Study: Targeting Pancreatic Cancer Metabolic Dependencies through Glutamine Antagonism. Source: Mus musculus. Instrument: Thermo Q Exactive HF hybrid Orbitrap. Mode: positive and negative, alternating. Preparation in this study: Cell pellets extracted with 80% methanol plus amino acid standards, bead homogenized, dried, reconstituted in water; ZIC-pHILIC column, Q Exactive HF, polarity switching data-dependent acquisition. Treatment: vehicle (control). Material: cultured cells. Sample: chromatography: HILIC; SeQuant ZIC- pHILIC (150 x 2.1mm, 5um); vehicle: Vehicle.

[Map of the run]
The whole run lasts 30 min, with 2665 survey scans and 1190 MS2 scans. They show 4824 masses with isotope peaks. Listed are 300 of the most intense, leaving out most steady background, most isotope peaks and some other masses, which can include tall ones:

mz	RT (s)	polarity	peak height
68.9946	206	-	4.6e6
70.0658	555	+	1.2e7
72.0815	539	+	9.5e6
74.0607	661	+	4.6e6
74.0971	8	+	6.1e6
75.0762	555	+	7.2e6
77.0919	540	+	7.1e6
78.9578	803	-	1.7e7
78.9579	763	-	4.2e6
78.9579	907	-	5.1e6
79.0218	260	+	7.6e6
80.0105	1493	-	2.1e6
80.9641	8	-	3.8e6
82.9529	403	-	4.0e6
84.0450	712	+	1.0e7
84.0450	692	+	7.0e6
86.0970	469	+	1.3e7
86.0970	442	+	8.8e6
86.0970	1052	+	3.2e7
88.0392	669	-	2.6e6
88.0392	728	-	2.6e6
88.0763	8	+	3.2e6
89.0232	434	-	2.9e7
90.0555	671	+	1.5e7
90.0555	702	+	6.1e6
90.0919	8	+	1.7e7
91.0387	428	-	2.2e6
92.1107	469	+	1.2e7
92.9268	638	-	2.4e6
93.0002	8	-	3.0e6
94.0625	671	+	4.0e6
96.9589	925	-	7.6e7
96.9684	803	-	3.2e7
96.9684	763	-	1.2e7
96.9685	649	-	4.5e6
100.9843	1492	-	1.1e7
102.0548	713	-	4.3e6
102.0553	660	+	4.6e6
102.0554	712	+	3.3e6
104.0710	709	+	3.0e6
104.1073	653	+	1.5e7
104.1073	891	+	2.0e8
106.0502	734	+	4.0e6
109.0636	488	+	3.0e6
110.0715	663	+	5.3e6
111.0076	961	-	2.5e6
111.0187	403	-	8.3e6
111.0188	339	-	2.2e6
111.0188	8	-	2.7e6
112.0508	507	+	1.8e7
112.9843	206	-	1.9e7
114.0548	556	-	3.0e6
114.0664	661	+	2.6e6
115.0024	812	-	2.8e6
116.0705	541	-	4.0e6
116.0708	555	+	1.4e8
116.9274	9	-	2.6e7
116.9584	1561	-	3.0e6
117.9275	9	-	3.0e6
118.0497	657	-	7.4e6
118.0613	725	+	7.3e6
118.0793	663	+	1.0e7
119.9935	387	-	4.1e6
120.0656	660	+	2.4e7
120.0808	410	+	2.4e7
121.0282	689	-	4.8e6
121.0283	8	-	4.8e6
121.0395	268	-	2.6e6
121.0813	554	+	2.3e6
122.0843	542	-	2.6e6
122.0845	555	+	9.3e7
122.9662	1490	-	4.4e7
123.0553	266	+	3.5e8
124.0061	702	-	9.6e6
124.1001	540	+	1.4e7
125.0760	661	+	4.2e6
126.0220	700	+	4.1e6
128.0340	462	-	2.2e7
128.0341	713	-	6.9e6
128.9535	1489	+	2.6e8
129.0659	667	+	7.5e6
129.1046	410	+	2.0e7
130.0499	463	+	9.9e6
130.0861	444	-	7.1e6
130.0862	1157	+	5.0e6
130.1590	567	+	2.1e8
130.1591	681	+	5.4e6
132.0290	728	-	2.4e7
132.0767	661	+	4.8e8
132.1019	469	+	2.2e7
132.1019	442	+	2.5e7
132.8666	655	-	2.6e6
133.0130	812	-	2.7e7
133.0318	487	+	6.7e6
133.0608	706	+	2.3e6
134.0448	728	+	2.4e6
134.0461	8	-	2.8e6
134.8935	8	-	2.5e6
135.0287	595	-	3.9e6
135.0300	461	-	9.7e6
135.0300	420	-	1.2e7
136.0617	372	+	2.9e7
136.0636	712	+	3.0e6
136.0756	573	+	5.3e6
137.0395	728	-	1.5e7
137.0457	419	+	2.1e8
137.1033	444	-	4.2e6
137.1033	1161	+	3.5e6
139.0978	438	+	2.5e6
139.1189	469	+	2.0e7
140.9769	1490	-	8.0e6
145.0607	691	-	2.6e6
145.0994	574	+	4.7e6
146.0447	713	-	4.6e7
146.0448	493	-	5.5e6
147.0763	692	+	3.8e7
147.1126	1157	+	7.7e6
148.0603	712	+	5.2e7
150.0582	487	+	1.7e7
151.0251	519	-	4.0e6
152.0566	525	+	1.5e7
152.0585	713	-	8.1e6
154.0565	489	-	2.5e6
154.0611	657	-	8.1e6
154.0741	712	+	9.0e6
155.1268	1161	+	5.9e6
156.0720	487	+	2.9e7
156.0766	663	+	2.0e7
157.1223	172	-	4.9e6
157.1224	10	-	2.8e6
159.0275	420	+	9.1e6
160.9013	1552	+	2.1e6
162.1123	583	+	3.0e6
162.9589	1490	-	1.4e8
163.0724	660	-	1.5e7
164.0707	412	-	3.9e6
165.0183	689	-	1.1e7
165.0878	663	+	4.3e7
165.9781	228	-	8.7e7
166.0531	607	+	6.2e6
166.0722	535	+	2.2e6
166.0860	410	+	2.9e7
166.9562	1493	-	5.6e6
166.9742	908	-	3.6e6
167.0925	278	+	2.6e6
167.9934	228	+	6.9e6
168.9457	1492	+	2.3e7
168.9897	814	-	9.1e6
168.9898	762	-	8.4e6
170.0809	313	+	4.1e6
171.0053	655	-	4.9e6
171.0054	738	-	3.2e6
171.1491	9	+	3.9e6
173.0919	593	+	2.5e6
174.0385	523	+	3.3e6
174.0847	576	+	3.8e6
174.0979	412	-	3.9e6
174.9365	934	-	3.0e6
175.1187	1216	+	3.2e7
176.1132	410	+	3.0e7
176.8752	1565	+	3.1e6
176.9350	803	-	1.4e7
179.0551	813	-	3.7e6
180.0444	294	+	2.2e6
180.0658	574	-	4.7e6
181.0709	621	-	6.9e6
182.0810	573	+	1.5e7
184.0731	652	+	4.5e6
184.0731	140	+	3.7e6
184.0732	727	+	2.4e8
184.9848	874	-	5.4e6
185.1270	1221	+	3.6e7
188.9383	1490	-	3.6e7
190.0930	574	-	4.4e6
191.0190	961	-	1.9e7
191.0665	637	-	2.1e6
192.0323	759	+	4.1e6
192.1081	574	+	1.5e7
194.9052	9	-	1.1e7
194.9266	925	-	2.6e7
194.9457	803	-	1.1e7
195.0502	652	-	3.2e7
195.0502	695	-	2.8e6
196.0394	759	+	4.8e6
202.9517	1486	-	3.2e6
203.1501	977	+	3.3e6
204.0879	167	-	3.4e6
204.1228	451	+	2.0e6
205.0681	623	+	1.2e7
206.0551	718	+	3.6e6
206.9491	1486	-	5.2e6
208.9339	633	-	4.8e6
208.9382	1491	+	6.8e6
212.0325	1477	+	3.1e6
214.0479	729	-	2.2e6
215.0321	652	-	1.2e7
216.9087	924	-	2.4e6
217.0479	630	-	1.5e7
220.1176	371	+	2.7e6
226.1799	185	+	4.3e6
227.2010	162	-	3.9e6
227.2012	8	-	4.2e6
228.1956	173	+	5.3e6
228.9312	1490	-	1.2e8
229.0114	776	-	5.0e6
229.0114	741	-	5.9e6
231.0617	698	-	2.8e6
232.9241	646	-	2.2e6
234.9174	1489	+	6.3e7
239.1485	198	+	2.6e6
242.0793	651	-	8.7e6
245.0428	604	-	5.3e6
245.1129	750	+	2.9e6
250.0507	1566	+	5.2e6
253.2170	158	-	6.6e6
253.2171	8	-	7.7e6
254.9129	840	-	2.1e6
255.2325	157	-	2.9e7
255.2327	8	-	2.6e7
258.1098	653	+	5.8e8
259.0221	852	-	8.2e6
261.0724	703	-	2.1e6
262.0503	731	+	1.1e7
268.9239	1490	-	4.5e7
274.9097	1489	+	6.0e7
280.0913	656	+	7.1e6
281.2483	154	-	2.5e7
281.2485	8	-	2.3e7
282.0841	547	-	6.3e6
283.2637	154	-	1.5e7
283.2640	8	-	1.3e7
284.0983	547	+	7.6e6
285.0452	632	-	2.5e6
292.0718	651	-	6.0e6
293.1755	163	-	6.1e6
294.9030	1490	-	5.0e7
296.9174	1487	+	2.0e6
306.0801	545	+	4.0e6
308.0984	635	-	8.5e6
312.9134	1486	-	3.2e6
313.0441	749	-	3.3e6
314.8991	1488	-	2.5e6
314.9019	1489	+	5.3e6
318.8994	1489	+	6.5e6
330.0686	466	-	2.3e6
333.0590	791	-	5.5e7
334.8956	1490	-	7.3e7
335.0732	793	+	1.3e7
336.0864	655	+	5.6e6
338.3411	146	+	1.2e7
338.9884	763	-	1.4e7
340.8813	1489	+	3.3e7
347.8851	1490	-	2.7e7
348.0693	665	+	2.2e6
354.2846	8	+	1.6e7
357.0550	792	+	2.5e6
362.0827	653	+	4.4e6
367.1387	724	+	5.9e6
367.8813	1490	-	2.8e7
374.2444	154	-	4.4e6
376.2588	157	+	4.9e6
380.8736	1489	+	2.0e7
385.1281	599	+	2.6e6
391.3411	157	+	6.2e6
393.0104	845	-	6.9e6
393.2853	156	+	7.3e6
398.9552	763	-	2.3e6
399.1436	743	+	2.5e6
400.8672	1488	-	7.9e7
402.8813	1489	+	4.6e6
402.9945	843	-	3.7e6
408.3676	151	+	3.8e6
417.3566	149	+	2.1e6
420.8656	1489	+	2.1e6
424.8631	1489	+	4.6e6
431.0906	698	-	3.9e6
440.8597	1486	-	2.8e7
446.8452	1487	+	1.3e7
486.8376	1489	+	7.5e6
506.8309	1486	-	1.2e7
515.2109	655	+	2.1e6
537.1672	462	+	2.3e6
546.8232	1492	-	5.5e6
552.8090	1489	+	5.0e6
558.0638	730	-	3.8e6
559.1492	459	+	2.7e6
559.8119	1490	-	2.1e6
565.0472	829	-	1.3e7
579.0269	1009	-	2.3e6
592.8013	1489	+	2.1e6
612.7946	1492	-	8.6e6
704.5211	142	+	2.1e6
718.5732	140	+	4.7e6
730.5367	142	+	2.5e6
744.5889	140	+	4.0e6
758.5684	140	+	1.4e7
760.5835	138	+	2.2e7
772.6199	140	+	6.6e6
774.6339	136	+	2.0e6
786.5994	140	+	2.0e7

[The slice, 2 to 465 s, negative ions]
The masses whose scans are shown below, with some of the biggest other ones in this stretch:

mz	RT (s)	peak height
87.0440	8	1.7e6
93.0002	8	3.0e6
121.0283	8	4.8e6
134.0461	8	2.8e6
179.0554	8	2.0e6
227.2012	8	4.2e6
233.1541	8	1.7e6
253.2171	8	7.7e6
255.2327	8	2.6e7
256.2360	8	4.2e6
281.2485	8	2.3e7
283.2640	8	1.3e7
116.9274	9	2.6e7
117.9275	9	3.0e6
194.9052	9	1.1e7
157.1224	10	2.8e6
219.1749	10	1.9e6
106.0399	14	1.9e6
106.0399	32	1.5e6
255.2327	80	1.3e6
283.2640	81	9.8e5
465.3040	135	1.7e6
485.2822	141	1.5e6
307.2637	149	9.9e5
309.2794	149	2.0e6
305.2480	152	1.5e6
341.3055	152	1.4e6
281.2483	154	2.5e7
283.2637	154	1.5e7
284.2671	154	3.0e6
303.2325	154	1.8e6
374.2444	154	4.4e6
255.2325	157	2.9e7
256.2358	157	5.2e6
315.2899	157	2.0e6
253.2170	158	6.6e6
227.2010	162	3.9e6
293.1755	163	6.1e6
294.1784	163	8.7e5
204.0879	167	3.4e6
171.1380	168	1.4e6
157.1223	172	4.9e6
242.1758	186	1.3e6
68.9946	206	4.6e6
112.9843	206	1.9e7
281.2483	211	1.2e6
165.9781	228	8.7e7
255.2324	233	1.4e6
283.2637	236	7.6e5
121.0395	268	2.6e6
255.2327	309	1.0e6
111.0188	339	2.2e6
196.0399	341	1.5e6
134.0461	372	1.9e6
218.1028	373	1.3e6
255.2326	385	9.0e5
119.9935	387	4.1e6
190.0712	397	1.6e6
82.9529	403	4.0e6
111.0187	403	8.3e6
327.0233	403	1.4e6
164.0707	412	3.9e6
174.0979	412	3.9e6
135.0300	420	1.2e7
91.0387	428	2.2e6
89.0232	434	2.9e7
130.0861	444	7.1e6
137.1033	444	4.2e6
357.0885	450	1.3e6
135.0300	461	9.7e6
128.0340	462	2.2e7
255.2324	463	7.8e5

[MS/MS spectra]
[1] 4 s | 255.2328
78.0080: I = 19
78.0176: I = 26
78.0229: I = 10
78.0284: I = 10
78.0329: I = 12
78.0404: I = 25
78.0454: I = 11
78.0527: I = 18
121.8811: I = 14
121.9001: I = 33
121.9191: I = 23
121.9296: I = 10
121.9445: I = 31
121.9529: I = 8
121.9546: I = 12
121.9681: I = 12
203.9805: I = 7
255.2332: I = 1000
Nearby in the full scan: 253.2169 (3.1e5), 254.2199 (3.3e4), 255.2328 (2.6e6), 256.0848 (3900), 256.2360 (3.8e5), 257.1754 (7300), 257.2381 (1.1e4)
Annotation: Best ion formula, uncertain: C16H31O2-. A better scan would help confirm this.

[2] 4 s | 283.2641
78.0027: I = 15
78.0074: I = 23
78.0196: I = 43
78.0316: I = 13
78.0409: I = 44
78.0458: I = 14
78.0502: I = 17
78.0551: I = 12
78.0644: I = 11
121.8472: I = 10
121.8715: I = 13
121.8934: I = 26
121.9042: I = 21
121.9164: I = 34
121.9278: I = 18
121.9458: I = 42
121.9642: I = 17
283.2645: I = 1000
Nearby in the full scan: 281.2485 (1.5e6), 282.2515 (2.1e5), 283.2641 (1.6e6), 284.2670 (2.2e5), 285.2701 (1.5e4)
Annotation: Best ion formula, uncertain: C18H35O2-.

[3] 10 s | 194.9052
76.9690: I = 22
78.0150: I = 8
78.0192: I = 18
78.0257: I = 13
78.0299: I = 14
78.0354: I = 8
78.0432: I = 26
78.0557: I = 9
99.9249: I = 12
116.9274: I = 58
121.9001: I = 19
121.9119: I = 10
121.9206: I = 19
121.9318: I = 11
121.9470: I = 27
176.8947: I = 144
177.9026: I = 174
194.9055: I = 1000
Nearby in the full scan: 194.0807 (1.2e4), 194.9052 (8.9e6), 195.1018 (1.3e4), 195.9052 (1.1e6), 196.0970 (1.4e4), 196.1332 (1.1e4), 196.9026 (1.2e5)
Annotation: Reads as inorganic or metal-containing ion.

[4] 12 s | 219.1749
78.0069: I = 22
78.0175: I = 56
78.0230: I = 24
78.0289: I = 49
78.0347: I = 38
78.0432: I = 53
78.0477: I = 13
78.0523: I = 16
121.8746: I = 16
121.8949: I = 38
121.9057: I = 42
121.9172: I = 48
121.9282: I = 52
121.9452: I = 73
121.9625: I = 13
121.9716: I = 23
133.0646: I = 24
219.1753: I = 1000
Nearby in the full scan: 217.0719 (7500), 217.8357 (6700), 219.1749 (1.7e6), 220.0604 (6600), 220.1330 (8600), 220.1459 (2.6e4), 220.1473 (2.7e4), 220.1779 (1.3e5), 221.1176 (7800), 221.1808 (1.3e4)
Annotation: Unassigned.

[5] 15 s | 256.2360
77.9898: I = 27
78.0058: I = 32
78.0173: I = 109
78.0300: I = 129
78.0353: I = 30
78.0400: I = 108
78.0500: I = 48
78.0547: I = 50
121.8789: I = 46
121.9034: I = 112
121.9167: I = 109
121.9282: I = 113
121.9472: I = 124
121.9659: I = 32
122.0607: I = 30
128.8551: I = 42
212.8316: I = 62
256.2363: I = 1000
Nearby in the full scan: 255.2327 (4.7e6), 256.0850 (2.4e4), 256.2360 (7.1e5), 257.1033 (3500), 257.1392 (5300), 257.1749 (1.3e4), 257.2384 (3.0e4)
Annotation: Best ion formula, uncertain: C16H31O2-. The selected precursor is its M+1 isotope peak.

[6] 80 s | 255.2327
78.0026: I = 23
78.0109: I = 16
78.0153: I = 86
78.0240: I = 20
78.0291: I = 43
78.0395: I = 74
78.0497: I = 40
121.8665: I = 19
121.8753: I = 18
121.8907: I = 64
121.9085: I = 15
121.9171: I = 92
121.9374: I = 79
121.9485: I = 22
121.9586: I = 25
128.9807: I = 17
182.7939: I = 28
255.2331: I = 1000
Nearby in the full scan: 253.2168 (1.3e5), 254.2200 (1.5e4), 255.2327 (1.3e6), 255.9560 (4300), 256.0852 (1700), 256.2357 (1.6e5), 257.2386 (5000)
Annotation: Best ion formula, uncertain: C16H31O2-. A better scan would help confirm this.

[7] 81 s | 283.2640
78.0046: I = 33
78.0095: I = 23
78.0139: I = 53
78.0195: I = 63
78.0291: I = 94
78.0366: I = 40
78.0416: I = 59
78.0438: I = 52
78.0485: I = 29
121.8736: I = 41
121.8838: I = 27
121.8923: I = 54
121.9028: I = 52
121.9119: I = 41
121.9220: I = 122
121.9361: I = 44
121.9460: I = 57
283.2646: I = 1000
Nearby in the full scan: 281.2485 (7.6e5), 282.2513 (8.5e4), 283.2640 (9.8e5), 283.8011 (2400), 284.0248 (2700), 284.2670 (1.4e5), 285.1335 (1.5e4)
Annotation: Best ion formula, uncertain: C18H35O2-.

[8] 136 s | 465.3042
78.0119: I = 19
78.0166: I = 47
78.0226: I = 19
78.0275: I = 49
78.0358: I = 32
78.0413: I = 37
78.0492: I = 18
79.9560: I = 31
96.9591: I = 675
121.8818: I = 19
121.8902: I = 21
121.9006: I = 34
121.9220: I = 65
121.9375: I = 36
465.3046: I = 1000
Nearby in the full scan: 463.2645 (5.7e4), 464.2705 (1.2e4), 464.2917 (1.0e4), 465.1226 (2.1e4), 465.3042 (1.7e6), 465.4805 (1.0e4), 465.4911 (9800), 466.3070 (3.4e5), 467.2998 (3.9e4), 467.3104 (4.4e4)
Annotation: Best ion formula, uncertain: C27H45O4S-.

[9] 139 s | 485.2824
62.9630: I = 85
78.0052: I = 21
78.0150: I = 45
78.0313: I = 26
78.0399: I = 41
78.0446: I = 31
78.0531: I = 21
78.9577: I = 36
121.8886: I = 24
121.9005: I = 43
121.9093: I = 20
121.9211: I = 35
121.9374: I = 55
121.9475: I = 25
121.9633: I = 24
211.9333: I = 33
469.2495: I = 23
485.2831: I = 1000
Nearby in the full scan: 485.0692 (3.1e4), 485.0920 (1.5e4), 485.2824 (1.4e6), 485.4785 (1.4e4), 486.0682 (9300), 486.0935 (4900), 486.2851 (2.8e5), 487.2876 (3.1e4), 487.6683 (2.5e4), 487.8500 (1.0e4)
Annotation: Best ion formula, uncertain: C29H42O4P-.

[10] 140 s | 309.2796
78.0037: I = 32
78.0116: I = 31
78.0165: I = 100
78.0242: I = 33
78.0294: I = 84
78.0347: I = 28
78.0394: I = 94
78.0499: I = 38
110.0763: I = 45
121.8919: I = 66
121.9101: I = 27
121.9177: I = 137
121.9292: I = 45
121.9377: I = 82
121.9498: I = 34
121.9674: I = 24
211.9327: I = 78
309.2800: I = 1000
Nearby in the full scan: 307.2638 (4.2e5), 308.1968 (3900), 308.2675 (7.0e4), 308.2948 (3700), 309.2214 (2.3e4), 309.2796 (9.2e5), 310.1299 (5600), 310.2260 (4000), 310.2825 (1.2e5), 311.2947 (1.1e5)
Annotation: Best ion formula, uncertain: C20H37O2-. A better scan would help confirm this.

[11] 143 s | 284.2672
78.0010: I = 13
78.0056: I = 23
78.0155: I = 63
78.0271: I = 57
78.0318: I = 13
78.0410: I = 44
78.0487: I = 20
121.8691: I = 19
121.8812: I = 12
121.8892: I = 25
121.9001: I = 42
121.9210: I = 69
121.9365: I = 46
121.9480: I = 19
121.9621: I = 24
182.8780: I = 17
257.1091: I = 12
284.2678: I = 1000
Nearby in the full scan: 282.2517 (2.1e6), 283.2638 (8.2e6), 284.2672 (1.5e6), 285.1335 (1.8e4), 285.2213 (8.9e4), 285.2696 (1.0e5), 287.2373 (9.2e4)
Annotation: Best ion formula, uncertain: C18H35O2-. The selected precursor is its M+1 isotope peak.

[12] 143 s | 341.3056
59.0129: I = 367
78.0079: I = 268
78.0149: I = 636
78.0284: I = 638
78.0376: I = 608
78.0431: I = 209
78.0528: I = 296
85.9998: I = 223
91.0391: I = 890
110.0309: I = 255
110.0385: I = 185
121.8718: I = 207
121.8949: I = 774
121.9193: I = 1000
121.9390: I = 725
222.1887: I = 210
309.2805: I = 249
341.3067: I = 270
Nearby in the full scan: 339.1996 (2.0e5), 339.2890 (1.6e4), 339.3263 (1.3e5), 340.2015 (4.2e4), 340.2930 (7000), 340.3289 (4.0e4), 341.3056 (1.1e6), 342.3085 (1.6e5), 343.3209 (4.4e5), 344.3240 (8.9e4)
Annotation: The ion is C21H41O3-. Some main peaks are unassigned, so the spectrum may be mixed.

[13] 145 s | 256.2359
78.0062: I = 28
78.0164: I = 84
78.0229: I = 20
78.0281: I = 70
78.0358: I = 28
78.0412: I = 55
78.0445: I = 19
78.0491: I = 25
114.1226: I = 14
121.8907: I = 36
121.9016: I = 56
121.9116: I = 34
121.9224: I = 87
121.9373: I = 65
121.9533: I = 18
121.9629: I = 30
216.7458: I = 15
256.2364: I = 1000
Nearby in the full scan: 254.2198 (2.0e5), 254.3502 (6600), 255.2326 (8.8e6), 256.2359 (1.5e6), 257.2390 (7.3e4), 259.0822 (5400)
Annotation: Best ion formula, uncertain: C16H31O2-. The selected precursor is its M+1 isotope peak.

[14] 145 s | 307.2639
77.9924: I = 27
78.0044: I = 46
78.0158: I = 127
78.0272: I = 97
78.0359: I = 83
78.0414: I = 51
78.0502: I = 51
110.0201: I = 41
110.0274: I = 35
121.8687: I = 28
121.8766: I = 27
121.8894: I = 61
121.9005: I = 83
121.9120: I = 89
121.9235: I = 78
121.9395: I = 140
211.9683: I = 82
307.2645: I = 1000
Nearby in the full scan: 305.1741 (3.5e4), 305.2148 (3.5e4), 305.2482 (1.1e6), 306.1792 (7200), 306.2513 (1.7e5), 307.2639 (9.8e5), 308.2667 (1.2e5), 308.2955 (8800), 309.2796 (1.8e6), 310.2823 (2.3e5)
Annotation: The ion is C20H35O2-. May be an in-source fragment.

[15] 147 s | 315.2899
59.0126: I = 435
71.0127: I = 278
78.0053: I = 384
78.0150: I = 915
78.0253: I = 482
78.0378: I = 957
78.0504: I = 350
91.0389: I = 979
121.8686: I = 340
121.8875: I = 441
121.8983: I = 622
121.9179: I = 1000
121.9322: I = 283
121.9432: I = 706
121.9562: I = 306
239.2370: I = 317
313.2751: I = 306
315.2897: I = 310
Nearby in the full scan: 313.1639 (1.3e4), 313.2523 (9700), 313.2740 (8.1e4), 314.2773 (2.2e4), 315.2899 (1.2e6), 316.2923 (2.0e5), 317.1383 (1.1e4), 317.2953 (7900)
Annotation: The ion is C19H39O3-. A better scan would help confirm this. Some main peaks are unassigned, so the spectrum may be mixed.

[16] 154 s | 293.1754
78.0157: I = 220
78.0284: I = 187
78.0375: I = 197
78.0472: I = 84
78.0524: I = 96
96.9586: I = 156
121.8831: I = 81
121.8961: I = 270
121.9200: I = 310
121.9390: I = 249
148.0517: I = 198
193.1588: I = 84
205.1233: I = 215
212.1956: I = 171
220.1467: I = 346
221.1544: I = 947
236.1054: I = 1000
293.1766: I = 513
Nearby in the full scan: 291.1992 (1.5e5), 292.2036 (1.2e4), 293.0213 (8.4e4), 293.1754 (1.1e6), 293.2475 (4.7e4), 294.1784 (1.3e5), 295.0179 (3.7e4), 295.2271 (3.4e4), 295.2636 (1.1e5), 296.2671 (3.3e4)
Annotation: The ion is C17H25O4-.

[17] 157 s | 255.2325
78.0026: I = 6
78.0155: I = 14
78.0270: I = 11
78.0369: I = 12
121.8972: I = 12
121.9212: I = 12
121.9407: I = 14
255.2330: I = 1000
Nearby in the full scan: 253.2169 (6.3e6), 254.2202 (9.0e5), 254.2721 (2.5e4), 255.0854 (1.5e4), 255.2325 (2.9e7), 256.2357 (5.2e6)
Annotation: Best ion formula, uncertain: C16H31O2-. A better scan would help confirm this.

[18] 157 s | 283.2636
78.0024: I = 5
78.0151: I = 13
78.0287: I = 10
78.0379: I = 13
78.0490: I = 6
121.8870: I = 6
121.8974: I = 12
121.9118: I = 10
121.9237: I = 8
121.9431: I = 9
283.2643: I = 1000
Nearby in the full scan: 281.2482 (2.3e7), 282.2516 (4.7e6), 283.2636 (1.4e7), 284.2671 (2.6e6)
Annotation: Best ion formula, uncertain: C18H35O2-.

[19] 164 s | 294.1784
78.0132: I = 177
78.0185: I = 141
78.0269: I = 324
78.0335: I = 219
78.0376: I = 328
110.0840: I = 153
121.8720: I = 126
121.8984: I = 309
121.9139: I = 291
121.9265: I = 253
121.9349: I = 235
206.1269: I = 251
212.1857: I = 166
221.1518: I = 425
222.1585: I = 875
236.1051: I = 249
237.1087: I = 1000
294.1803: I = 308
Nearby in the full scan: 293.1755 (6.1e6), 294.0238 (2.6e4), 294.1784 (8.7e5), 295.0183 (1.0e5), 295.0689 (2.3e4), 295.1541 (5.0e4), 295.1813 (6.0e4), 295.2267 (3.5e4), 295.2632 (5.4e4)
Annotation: The ion is C17H25O4-. The selected precursor is its M+1 isotope peak.

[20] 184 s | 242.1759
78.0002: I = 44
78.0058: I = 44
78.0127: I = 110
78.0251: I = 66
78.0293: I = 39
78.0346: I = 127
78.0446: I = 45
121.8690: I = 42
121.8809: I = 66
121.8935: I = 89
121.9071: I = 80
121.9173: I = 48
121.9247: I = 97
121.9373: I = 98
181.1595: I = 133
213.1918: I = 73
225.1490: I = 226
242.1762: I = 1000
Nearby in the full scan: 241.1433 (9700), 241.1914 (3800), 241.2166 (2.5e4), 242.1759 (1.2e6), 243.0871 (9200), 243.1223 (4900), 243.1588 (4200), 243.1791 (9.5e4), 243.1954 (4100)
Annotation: Best ion formula, uncertain: C13H24NO3-.

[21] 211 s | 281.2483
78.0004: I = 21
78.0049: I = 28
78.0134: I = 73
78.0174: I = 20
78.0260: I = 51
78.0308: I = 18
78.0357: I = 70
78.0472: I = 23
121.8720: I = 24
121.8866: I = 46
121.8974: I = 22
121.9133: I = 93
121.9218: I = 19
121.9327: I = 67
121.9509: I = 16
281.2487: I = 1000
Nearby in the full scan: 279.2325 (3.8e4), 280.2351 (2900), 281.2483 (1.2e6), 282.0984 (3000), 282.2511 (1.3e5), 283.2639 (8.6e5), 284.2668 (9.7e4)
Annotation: Best ion formula, uncertain: C18H33O2-.

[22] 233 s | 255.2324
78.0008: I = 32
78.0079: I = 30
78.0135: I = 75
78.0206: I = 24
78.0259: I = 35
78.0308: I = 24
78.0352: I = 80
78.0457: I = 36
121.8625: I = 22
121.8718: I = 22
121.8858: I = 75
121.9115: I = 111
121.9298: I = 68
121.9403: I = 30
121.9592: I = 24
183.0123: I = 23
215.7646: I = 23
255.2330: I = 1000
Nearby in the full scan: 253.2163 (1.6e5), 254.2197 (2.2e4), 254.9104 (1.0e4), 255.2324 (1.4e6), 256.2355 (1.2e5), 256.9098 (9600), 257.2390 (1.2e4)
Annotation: Best ion formula, uncertain: C16H31O2-.

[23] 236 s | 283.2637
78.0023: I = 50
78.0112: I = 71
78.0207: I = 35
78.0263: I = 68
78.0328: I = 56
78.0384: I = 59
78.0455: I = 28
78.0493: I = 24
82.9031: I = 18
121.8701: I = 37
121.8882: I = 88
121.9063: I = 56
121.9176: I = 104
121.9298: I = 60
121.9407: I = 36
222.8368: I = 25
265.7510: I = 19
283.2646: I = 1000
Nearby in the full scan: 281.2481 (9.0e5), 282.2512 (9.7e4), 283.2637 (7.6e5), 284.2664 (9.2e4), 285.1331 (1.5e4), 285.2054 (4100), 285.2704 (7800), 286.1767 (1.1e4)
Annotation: Best ion formula, uncertain: C18H35O2-.

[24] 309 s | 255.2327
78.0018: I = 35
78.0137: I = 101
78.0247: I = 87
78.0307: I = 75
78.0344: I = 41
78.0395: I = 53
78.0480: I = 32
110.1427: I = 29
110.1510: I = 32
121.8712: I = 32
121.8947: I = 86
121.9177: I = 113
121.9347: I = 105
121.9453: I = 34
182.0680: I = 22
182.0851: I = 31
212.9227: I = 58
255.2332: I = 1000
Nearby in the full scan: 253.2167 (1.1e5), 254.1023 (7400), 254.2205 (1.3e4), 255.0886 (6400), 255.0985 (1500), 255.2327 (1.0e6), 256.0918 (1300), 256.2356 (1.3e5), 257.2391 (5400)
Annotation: Best ion formula, uncertain: C16H31O2-. A better scan would help confirm this.

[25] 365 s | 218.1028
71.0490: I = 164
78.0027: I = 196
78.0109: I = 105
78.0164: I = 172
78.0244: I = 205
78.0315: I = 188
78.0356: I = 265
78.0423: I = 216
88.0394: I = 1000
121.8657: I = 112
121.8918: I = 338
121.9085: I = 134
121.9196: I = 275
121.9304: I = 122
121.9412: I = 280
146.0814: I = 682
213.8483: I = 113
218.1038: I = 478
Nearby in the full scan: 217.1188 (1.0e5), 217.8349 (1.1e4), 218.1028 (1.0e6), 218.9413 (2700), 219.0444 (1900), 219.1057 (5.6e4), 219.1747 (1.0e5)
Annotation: The ion is C9H16NO5-. A better scan would help confirm this.

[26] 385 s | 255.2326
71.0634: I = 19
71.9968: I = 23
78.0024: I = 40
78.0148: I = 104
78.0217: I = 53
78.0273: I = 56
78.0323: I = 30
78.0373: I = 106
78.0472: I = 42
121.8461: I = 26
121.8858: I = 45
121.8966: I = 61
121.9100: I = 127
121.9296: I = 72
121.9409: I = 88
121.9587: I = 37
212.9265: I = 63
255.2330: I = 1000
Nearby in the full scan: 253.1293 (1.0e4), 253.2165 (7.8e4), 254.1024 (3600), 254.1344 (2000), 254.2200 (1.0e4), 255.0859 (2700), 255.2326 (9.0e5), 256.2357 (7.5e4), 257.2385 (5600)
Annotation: Likely formula C16H32O2 ([M-H]-, ion C16H31O2-).

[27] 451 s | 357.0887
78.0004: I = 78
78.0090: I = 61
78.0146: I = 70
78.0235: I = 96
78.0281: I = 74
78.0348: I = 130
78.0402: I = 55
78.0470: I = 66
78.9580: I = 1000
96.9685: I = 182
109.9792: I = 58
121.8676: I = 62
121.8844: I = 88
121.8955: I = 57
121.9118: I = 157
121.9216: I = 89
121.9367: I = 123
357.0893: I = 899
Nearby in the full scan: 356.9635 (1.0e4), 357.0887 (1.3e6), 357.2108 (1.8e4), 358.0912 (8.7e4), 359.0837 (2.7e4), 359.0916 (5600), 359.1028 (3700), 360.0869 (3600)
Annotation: The ion is C11H22N2O7PS-.

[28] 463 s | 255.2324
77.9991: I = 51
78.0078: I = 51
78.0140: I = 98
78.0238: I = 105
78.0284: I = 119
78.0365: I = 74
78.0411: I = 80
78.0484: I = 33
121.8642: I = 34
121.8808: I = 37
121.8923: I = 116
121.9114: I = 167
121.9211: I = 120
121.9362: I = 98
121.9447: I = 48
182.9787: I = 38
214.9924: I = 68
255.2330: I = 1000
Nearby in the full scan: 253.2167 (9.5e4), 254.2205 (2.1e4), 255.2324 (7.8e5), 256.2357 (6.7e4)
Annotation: Best ion formula, uncertain: C16H31O2-.

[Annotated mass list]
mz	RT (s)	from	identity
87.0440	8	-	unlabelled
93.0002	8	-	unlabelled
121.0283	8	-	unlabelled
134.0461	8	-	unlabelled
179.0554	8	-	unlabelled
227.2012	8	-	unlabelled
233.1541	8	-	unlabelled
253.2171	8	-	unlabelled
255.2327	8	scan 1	tentatively C16H31O2-
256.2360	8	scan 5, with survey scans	probably an isotope peak of 255.2327
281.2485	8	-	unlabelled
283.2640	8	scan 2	tentatively C18H35O2-
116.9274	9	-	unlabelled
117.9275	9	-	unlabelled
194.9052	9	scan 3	probably an inorganic or metal-containing ion
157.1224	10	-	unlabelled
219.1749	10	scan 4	unlabelled
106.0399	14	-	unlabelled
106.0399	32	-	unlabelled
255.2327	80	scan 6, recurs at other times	tentatively C16H31O2- (perhaps background, or a peak's tail)
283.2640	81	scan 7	tentatively C18H35O2-
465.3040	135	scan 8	tentatively C27H45O4S-
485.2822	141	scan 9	tentatively C29H42O4P-
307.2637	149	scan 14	probably C20H35O2-
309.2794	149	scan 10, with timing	C20H37O2-, probably an in-source fragment of the molecule that gives 341.3055 (C21H41O3-)
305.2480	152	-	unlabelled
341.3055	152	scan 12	probably C21H41O3- (the spectrum may be mixed)
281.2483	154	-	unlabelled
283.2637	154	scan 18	tentatively C18H35O2-
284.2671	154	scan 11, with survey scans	probably an isotope peak of 283.2637
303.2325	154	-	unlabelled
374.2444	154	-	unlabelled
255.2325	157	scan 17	tentatively C16H31O2-
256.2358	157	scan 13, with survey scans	probably an isotope peak of 255.2325
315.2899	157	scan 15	probably C19H39O3- (the spectrum may be mixed)
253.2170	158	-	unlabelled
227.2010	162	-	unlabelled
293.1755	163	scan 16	probably C17H25O4-
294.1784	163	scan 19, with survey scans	probably an isotope peak of 293.1755
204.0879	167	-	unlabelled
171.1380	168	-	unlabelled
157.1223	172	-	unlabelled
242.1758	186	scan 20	tentatively C13H24NO3-
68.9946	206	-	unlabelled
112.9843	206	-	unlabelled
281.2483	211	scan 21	tentatively C18H33O2-
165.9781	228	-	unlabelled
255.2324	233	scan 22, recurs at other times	tentatively C16H31O2- (perhaps background, or a peak's tail)
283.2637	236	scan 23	tentatively C18H35O2-
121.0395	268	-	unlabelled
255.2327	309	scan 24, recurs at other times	tentatively C16H31O2- (perhaps background, or a peak's tail)
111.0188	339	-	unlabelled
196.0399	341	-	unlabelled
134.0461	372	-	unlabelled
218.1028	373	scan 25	probably C9H16NO5-
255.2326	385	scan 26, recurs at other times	probably C16H32O2 [M-H]- (perhaps background, or a peak's tail)
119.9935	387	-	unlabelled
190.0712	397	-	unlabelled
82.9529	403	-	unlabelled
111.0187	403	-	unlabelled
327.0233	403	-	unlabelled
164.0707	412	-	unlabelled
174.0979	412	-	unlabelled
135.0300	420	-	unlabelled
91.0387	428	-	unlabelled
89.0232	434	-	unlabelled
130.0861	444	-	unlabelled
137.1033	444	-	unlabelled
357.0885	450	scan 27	probably C11H22N2O7PS-
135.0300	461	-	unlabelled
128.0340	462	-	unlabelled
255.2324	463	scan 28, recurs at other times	tentatively C16H31O2- (perhaps background, or a peak's tail)